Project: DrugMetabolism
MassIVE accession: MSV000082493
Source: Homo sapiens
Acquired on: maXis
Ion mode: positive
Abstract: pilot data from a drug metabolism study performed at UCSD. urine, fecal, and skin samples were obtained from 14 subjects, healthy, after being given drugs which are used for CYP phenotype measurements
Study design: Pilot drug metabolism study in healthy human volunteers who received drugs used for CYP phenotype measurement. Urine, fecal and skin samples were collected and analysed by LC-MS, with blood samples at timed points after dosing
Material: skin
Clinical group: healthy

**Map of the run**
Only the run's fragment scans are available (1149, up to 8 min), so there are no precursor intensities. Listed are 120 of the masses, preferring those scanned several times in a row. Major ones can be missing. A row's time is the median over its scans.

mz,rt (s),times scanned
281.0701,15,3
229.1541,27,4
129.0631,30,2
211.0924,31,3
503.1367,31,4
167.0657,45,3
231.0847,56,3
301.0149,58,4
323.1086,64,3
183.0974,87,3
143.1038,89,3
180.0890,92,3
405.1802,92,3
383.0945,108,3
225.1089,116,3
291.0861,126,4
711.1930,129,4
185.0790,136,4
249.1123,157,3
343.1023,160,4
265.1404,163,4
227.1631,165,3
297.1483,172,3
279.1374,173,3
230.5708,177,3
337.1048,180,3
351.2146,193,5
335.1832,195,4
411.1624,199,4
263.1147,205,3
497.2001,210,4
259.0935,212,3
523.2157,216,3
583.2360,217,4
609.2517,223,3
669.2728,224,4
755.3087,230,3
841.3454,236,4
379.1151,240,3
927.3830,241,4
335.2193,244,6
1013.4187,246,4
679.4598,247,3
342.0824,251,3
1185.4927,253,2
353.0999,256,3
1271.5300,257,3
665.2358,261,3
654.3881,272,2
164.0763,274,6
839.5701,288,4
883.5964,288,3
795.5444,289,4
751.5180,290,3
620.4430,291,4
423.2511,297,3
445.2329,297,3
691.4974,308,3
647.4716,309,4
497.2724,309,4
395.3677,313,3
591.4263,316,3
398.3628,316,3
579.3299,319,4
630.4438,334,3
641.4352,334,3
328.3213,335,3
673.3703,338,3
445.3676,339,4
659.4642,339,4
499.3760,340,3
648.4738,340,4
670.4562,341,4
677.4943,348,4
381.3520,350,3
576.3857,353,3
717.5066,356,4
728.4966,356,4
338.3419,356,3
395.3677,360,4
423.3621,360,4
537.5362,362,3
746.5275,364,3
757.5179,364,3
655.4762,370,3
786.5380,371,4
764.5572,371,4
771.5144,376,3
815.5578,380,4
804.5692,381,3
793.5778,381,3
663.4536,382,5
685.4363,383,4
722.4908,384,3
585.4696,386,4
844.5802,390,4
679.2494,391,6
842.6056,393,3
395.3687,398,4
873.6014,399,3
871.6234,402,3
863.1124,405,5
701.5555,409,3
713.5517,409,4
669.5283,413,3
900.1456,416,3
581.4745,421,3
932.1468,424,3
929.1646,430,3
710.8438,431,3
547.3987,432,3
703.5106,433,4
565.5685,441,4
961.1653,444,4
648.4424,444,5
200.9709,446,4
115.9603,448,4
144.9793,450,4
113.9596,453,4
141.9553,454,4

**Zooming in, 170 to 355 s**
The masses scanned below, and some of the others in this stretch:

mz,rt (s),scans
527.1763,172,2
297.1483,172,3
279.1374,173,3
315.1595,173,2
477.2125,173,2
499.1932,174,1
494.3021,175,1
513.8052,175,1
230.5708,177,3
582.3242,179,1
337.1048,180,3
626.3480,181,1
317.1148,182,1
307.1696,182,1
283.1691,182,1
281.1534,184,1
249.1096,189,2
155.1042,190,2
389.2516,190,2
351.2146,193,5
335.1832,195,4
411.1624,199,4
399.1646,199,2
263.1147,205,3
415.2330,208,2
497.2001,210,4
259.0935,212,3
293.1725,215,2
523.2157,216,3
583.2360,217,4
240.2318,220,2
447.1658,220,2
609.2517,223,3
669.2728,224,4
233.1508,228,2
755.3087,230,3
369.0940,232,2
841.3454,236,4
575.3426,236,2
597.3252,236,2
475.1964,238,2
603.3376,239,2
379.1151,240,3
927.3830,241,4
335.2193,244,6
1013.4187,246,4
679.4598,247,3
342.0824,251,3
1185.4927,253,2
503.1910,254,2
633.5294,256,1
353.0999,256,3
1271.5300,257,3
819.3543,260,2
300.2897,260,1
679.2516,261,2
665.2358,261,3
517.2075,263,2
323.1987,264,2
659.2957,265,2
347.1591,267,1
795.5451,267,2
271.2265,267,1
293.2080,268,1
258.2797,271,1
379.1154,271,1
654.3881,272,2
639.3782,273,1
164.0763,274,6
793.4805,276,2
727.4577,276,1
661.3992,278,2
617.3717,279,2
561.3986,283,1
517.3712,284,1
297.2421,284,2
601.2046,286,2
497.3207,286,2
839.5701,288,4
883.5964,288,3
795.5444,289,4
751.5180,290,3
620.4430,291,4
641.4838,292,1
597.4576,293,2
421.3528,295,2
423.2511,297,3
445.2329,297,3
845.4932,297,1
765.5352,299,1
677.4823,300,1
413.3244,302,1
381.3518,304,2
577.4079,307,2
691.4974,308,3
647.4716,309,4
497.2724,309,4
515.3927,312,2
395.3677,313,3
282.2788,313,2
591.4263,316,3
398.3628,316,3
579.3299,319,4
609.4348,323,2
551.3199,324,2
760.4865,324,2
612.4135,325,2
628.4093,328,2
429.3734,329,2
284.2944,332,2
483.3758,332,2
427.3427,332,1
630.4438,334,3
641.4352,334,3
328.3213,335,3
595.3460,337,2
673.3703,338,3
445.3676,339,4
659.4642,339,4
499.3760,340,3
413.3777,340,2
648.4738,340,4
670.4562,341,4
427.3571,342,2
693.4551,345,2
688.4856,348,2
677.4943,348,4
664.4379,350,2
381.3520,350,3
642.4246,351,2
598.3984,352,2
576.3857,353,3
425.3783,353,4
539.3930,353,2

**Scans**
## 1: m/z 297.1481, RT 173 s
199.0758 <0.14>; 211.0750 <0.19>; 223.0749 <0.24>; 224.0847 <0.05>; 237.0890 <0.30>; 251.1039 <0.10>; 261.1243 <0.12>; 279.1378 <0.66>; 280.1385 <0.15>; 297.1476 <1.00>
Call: Ion formula C19H21O3+; adduct and structure open.
Peaks:
  m/z 297.1476 precursor
  m/z 279.1378 C19H19O2+ (H2O lost)
  m/z 261.1243 C19H17O+ (2 H2O lost)
  m/z 251.1039 C17H15O2+ (C2H6O lost)
  m/z 237.0890 C16H13O2+ (C3H8O lost)
  m/z 223.0749 C15H11O2+ (C4H10O lost)
  m/z 211.0750 C14H11O2+ (C5H10O lost)
  m/z 199.0758 C13H11O2+ (C6H10O lost)

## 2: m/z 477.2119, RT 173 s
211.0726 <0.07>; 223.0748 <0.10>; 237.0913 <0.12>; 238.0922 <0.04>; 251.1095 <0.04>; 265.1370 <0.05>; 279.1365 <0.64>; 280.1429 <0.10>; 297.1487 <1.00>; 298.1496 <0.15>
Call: Likely formula C25H32O9 ([M+H]+, ion C25H33O9+).
Peaks:
  m/z 297.1487 C19H21O3+
  m/z 279.1365 C19H19O2+
  m/z 237.0913 C16H13O2+
  m/z 223.0748 C15H11O2+
  m/z 211.0726 C14H11O2+

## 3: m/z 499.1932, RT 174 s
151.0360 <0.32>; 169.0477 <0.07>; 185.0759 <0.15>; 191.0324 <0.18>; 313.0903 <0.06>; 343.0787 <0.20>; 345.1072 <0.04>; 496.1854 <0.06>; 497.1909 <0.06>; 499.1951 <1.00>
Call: Comes out with scan 2, and together they fit one molecule, C25H32O9, as [M+H]+ there and [M+Na]+ here. So this ion is probably C25H32NaO9+.
Peaks:
  m/z 499.1951 precursor
  m/z 345.1072 C22H17O4+
  m/z 185.0759 C7H14NaO4+
  m/z 151.0360 C6H8NaO3+

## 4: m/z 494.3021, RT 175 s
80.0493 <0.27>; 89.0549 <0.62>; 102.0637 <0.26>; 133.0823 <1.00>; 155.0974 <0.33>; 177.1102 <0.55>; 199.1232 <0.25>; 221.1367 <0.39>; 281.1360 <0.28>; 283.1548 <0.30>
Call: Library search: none. No confident formula. Small ions: 80.0493 C5H6N+.

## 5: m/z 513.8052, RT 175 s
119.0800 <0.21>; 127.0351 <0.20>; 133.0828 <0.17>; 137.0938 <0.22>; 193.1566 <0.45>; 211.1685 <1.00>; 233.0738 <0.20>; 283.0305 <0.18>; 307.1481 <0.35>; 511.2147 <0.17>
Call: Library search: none. No confident formula. Small ions: 119.0800 C4H11N2O2+.

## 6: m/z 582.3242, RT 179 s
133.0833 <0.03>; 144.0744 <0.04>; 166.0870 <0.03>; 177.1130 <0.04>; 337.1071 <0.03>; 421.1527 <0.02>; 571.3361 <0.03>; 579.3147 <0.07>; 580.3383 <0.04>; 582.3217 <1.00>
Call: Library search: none. No confident formula. Small ions: 144.0744 C5H10N3O2+.

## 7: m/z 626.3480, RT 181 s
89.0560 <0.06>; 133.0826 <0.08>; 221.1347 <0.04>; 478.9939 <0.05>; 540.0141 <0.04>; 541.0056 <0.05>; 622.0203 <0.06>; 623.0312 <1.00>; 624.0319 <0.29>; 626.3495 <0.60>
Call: Ion formula probably C32H52NO11+. This scan alone may not settle the call. Some main peaks are unassigned, so the spectrum may be mixed.

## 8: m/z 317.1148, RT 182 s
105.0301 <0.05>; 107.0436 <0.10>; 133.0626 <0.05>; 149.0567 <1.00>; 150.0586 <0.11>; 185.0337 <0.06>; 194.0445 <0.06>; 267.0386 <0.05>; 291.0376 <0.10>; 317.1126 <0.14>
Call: Likely formula C19H18O3 ([M+Na]+, ion C19H18NaO3+). Another ion of the same compound would help confirm this.
Peaks:
  m/z 317.1126 precursor
  m/z 149.0567 C7H10NaO2+
  m/z 105.0301 C5H6NaO+

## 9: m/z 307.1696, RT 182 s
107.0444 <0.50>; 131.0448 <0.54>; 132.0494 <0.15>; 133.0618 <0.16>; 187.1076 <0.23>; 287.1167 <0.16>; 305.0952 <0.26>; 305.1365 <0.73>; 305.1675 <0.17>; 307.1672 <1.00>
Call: Ion formula C21H23O2+; adduct and structure open. This scan alone may not settle the call. Some main peaks are unassigned, so the spectrum may be mixed.

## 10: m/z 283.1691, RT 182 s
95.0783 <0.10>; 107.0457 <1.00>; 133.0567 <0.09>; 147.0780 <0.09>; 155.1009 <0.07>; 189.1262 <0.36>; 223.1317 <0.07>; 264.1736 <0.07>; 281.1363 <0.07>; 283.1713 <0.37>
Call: Ion formula probably C19H23O2+. This scan alone may not settle the call. Some main peaks are unassigned, so the spectrum may be mixed.

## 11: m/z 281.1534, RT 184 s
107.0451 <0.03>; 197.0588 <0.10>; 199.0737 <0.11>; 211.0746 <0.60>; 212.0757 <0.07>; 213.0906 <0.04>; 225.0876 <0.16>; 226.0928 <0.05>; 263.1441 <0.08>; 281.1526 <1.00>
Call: Ion formula probably C19H21O2+.
Possible structures for C19H20O2 [M+H]+ (probability):
  11% 4-O-Methylhonokiol, C=CCc1ccc(O)c(-c2ccc(OC)c(CC=C)c2)c1
  6% 4-(4-methoxy-2-prop-2-enylphenyl)-2-prop-2-enylphenol, C=CCc1cc(-c2ccc(OC)cc2CC=C)ccc1O
  83% something else
Peaks:
  m/z 281.1526 precursor
  m/z 263.1441 C19H19O+ (H2O lost)
  m/z 225.0876 C15H13O2+ (C4H8 lost)
  m/z 213.0906 C14H13O2+ (C5H8 lost)
  m/z 211.0746 C14H11O2+ (C5H10 lost)
  m/z 199.0737 C13H11O2+ (C6H10 lost)
  m/z 197.0588 C13H9O2+ (C6H12 lost)

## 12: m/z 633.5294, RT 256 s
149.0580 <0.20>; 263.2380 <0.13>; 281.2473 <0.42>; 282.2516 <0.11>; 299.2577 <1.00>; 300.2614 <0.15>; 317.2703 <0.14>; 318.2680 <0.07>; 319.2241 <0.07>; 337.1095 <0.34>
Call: Ion formula C36H73O8+; adduct and structure open.
Peaks:
  m/z 319.2241 C20H31O3+
  m/z 317.2703 C18H37O4+
  m/z 299.2577 C18H35O3+
  m/z 281.2473 C18H33O2+
  m/z 263.2380 C18H31O+
  m/z 149.0580 C9H9O2+

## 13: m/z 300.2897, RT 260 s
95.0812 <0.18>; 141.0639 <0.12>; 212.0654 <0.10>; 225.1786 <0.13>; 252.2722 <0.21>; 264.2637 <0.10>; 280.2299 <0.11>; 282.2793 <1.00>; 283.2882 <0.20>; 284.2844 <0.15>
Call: Ion formula C18H38NO2+; adduct and structure open.
Peaks:
  m/z 282.2793 C18H36NO+ (H2O lost)

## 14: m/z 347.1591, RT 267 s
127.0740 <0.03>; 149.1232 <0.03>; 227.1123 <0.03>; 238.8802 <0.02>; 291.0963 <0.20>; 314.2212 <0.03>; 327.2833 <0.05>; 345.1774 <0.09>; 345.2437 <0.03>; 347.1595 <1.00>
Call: Ion formula probably C14H29NaO6P+. This scan alone may not settle the call.

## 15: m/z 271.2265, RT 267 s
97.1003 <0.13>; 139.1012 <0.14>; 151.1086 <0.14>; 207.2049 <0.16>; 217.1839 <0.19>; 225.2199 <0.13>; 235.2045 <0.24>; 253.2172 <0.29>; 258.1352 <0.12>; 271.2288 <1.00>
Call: Ion formula probably C16H31O3+.

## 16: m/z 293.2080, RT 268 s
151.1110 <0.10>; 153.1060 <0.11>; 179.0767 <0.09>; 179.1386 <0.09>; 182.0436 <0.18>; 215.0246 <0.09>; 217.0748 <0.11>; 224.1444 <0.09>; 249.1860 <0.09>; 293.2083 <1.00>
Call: Ion formula probably C18H29O3+. This scan alone may not settle the call.

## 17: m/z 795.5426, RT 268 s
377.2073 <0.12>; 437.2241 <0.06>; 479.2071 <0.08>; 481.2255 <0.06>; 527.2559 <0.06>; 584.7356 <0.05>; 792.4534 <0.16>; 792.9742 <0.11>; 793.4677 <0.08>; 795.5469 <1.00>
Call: Ion formula C39H80NaO14+; adduct and structure open. Another ion of the same compound would help confirm this.

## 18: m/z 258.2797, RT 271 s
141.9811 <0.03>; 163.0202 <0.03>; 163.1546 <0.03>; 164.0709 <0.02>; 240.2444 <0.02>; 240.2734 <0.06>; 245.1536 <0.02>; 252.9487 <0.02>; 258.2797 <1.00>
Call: Ion formula probably C16H36NO+. This scan alone may not settle the call.

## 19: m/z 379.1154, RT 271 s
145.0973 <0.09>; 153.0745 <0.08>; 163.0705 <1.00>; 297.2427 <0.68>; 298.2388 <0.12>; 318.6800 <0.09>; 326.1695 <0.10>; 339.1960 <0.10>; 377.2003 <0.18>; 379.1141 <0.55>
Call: Ion formula probably C20H20NaO6+.

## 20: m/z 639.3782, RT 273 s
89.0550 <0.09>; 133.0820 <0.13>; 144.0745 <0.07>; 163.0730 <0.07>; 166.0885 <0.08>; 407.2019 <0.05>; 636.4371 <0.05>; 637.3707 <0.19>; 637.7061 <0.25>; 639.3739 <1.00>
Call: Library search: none. No confident formula. Small ions: 144.0745 C5H10N3O2+.

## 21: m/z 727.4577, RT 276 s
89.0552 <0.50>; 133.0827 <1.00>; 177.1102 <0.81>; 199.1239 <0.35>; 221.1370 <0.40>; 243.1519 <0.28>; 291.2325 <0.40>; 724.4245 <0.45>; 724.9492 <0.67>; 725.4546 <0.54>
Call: Ion formula probably C37H68NaO12+. This spectrum alone may not be enough to confirm it.

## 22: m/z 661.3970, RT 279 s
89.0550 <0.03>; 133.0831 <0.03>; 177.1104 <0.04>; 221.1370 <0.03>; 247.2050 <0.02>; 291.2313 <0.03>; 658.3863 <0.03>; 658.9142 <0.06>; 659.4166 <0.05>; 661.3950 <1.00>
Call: Ion formula probably C30H61O15+.

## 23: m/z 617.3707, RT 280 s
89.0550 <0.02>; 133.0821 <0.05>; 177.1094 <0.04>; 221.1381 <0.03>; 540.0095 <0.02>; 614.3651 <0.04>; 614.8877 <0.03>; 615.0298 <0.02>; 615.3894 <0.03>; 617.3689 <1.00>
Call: Ion formula probably C28H57O14+. This scan alone may not settle the call.

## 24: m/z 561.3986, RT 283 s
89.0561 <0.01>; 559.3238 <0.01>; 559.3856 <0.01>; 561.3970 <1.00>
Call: Ion formula probably C30H57O9+.

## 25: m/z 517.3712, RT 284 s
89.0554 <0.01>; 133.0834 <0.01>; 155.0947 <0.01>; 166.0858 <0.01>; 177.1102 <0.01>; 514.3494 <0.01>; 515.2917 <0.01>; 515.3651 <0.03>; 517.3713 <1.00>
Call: Ion formula probably C26H54NaO8+. This scan alone may not settle the call.

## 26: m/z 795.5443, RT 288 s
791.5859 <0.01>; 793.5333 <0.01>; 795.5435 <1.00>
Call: Ion formula probably C39H80NaO14+. Another ion of the same compound would help confirm this.

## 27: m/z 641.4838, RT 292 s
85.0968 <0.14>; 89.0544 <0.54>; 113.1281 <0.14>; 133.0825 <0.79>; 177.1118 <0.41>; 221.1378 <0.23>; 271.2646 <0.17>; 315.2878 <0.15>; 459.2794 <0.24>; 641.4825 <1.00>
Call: Ion formula probably C33H69O11+. This scan alone may not settle the call.

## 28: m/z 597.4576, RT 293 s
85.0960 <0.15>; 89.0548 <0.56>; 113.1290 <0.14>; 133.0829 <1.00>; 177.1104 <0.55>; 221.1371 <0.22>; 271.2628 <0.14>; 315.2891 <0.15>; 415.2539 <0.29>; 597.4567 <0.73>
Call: Likely formula C31H64O10 ([M+H]+, ion C31H65O10+).

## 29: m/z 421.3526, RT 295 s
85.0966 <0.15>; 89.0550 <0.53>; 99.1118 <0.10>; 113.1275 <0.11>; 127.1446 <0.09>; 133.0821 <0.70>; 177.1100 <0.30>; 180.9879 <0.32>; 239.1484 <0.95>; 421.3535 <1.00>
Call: Ion formula C23H49O6+; adduct and structure open. This scan alone may not settle the call.

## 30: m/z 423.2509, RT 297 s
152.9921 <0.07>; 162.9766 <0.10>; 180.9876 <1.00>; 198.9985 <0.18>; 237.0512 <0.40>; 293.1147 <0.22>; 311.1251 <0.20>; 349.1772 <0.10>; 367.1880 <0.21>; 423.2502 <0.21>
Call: Likely dibutyl 2-dibutoxyphosphorylbutanedioate, CCCCOC(=O)CC(C(=O)OCCCC)P(=O)(OCCCC)OCCCC (C20H39O7P, [M+H]+).
Possible structures for C20H39O7P [M+H]+ (probability):
  76% dibutyl 2-dibutoxyphosphorylbutanedioate, CCCCOC(=O)CC(C(=O)OCCCC)P(=O)(OCCCC)OCCCC
  24% something else
Peaks:
  m/z 423.2502 precursor
  m/z 367.1880 C16H32O7P+ (C4H8 lost)
  m/z 349.1772 C16H30O6P+ (C4H10O lost)
  m/z 311.1251 C12H24O7P+
  m/z 293.1147 C12H22O6P+
  m/z 237.0512 C8H14O6P+
  m/z 198.9985 C4H8O7P+
  m/z 180.9876 C4H6O6P+
  m/z 162.9766 C4H4O5P+

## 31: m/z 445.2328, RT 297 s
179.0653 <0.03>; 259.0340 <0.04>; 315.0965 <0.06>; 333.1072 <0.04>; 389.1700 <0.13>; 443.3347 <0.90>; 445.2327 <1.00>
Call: Comes out with scan 30, and the two masses fit one molecule, C20H39O7P, as [M+H]+ there and [M+Na]+ here. That would make the ion C20H39NaO7P+.

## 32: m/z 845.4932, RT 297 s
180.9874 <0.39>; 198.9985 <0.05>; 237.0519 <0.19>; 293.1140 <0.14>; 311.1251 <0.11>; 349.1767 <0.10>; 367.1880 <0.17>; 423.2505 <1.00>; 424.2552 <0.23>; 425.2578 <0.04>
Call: Comes out with scan 30, and together they fit one molecule, C20H39O7P, as [M+H]+ there and [2M+H]+ here. The ion is then C40H79O14P2+.
Peaks:
  m/z 198.9985 C4H8O7P+
  m/z 180.9874 C4H6O6P+

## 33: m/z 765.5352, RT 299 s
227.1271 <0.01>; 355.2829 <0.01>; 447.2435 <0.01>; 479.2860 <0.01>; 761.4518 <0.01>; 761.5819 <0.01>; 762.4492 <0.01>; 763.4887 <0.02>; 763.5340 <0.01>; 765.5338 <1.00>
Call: Ion formula probably C42H79NaO8P+. Another ion of the same compound would help confirm this.

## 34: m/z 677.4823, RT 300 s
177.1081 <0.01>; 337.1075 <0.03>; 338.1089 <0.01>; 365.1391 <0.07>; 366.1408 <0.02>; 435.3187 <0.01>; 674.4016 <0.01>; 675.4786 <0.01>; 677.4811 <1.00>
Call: Likely formula C34H70O11 ([M+Na]+, ion C34H70NaO11+). Another ion of the same compound would help confirm this.

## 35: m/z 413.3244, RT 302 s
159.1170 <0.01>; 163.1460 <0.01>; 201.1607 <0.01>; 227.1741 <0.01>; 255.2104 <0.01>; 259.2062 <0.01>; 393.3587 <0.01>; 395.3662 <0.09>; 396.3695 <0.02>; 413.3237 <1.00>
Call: Ion formula probably C22H46NaO5+. Another ion of the same compound would help confirm this.

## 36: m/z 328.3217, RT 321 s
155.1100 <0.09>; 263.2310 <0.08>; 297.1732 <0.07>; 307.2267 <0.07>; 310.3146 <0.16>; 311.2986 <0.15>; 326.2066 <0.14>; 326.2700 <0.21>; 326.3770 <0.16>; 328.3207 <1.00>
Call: Ion formula probably C20H42NO2+.

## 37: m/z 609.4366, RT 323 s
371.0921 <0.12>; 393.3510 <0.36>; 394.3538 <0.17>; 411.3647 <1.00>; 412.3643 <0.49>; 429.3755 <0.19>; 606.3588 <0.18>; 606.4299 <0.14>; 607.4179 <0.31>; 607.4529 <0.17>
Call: Ion formula probably C35H61O8+.
Peaks:
  m/z 411.3647 C29H47O+

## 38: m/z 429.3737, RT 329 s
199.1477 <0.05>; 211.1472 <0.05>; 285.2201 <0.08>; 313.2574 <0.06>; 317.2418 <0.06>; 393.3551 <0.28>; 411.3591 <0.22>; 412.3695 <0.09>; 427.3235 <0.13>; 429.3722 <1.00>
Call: Ion formula probably C29H49O2+.

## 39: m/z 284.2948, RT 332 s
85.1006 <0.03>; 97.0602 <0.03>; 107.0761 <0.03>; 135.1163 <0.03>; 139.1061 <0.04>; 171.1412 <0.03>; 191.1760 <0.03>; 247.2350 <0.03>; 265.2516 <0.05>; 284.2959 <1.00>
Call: Ion formula probably C18H38NO+.

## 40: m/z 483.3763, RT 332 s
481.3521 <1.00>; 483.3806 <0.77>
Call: Ion formula probably C30H52NaO3+. This scan alone may not settle the call.

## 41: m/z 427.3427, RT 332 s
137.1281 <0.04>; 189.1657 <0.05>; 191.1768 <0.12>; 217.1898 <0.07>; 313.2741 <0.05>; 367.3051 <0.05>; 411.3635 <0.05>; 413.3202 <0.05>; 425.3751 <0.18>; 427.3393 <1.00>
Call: Ion formula probably C25H47O5+. Another ion of the same compound would help confirm this.

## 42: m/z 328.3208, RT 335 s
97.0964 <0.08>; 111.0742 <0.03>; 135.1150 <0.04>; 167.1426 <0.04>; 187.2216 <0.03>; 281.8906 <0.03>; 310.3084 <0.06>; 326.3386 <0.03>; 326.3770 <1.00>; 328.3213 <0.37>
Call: Ion formula probably C20H42NO2+. Some main peaks are unassigned, so the spectrum may be mixed.

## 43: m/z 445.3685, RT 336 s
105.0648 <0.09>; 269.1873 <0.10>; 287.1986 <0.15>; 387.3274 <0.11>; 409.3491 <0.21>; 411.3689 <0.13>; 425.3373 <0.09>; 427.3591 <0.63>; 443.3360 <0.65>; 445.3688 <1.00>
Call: Ion formula probably C29H49O3+.

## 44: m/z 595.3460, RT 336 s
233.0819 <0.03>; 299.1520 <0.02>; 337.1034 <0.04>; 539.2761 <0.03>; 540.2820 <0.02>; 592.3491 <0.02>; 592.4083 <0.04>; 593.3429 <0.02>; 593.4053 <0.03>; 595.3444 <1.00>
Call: Ion formula probably C30H52NaO10+. Another ion of the same compound would help confirm this.

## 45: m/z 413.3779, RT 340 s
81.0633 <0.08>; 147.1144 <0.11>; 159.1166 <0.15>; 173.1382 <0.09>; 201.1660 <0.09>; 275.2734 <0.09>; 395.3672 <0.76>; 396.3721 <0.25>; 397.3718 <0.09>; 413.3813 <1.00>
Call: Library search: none. Tentative formulas, best first: C29H49O+ 0.93. Under C29H49O+: assigned ions: 395.3672 C29H47+, 275.2734 C20H35+, 159.1166 C12H15+. Neutral losses: H2O to 395.3672.

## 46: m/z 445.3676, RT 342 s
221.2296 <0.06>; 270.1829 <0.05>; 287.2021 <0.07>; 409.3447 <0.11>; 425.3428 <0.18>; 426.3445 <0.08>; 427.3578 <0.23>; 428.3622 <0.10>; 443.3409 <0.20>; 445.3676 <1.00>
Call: Ion formula probably C29H49O3+.

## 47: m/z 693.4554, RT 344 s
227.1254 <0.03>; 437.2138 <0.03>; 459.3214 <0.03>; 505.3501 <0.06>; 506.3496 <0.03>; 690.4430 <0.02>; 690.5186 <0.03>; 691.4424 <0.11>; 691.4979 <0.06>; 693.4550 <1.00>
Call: Ion formula C37H66NaO10+; adduct and structure open. Another ion of the same compound would help confirm this.

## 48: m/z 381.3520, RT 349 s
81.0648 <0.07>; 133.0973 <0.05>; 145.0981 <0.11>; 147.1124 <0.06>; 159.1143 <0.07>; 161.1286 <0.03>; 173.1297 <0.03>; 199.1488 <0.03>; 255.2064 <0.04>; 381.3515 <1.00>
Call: Ion formula probably C28H45+. This scan alone may not settle the call.

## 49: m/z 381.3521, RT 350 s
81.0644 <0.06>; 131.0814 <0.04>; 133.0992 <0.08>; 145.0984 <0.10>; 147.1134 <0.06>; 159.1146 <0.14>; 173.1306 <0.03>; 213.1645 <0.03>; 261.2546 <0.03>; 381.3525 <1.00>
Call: Ion formula probably C28H45+. This scan alone may not settle the call.
Peaks:
  m/z 381.3525 precursor
  m/z 261.2546 C19H33+
  m/z 213.1645 C16H21+
  m/z 173.1306 C13H17+
  m/z 159.1146 C12H15+
  m/z 133.0992 C10H13+

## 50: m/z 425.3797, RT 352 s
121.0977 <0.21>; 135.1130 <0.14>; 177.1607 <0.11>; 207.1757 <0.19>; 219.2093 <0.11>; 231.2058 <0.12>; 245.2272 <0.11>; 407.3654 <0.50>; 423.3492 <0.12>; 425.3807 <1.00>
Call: Ion formula C30H49O+; adduct and structure open.

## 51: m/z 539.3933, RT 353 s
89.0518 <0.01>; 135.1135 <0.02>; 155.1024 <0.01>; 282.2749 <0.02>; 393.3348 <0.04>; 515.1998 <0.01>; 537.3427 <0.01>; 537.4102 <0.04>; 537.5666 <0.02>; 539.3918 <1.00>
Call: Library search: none. No confident formula. Neutral losses: C6H10O4 to 393.3348.

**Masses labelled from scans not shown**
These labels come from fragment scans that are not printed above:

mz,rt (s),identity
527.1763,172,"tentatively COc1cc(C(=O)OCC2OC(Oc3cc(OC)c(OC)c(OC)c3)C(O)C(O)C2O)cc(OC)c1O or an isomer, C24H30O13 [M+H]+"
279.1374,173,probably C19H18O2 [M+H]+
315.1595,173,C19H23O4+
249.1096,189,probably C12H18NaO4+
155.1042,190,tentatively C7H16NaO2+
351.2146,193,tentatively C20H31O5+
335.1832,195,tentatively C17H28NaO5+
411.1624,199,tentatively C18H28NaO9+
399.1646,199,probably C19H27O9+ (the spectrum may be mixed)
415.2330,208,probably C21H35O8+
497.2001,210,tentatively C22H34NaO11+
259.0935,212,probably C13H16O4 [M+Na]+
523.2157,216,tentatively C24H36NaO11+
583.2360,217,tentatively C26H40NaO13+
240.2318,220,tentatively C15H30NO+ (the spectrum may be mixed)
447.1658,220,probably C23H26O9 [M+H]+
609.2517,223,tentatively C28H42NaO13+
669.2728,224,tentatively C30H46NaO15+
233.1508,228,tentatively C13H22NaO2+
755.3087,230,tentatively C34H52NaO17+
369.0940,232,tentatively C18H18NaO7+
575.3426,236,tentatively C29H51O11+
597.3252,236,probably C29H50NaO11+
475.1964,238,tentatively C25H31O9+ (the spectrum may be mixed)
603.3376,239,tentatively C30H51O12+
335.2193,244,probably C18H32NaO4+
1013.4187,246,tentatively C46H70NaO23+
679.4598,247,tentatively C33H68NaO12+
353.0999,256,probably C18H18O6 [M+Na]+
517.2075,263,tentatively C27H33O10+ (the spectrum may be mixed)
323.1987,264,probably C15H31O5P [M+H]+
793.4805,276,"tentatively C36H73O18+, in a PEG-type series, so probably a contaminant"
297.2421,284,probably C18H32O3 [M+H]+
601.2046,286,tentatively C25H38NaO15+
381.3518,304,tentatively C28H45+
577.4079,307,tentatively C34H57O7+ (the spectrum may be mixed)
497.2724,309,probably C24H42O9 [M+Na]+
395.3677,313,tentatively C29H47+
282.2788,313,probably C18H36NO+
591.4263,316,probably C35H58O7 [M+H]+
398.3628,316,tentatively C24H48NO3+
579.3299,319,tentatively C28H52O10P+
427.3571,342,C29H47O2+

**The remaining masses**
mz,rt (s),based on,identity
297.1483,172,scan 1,C19H21O3+
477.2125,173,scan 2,probably C25H32O9 [M+H]+
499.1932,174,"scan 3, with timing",probably [M+Na]+ of the molecule that gives 477.2125 (C25H32O9)
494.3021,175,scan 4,no label
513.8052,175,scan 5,no label
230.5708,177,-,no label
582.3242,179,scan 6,no label
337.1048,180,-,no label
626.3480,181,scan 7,tentatively C32H52NO11+ (the spectrum may be mixed)
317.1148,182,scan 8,probably C19H18O3 [M+Na]+
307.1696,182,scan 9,probably C21H23O2+ (the spectrum may be mixed)
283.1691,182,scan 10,tentatively C19H23O2+ (the spectrum may be mixed)
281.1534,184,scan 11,tentatively C19H21O2+
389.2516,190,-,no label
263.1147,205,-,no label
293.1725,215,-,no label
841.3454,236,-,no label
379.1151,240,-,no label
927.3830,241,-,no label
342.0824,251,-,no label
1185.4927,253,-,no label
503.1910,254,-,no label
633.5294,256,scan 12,C36H73O8+
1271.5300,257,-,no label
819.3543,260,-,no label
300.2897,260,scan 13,C18H38NO2+
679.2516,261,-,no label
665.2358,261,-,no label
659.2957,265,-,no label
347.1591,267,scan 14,tentatively C14H29NaO6P+
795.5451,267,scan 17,probably C39H80NaO14+
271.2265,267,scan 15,tentatively C16H31O3+
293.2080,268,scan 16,tentatively C18H29O3+
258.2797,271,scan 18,tentatively C16H36NO+
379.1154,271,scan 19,tentatively C20H20NaO6+
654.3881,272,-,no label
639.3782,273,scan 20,no label
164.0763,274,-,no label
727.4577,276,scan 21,tentatively C37H68NaO12+
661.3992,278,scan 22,"tentatively C30H61O15+, in a PEG-type series, so probably a contaminant"
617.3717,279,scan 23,"tentatively C28H57O14+, in a PEG-type series, so probably a contaminant"
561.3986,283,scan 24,tentatively C30H57O9+
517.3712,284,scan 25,tentatively C26H54NaO8+
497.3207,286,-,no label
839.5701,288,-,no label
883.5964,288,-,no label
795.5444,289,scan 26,tentatively C39H80NaO14+
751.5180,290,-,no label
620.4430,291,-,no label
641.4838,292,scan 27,tentatively C33H69O11+
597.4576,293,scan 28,probably C31H64O10 [M+H]+
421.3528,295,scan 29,probably C23H49O6+
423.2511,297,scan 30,"likely dibutyl 2-dibutoxyphosphorylbutanedioate, C20H39O7P [M+H]+, usually a lab contaminant"
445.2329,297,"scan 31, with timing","probably [M+Na]+ of the molecule that gives 423.2511 (likely dibutyl 2-dibutoxyphosphorylbutanedioate), usually a lab contaminant"
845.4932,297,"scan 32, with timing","probably [2M+H]+ of the molecule that gives 423.2511 (likely dibutyl 2-dibutoxyphosphorylbutanedioate), usually a lab contaminant"
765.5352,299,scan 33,tentatively C42H79NaO8P+
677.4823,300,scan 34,probably C34H70O11 [M+Na]+
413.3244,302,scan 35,tentatively C22H46NaO5+
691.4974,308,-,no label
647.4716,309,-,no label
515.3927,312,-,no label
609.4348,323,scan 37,tentatively C35H61O8+
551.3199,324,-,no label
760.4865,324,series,"probably a PEG-type polymer or detergent, in a series 44.026 Da apart in neutral mass"
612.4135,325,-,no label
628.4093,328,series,"probably a PEG-type polymer or detergent, in a series 44.026 Da apart in neutral mass"
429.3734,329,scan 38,tentatively C29H49O2+
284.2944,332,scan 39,tentatively C18H38NO+
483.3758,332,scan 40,tentatively C30H52NaO3+
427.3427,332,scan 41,tentatively C25H47O5+
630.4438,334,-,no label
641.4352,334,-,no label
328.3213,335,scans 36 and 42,tentatively C20H42NO2+
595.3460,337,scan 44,tentatively C30H52NaO10+
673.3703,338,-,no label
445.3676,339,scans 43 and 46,tentatively C29H49O3+
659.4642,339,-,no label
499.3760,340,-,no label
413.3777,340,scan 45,no label
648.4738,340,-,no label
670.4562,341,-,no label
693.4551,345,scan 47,probably C37H66NaO10+
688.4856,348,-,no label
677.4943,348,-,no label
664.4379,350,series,"probably a PEG-type polymer or detergent, in a series 44.026 Da apart in neutral mass"
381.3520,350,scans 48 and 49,tentatively C28H45+
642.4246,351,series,"probably a PEG-type polymer or detergent, in a series 44.026 Da apart in neutral mass"
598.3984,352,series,"probably a PEG-type polymer or detergent, in a series 44.026 Da apart in neutral mass"
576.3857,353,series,"probably a PEG-type polymer or detergent, in a series 44.026 Da apart in neutral mass"
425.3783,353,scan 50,probably C30H49O+
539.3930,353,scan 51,no label

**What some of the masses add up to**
- At 173 s, 2 masses probably come from one molecule, C25H32O9: 477.2125 [M+H]+ and 499.1932 [M+Na]+.
- At 297 s, 3 masses probably come from one molecule, likely dibutyl 2-dibutoxyphosphorylbutanedioate (C20H39O7P), usually a lab contaminant: 423.2511 [M+H]+, 445.2329 [M+Na]+ and 845.4932 [2M+H]+.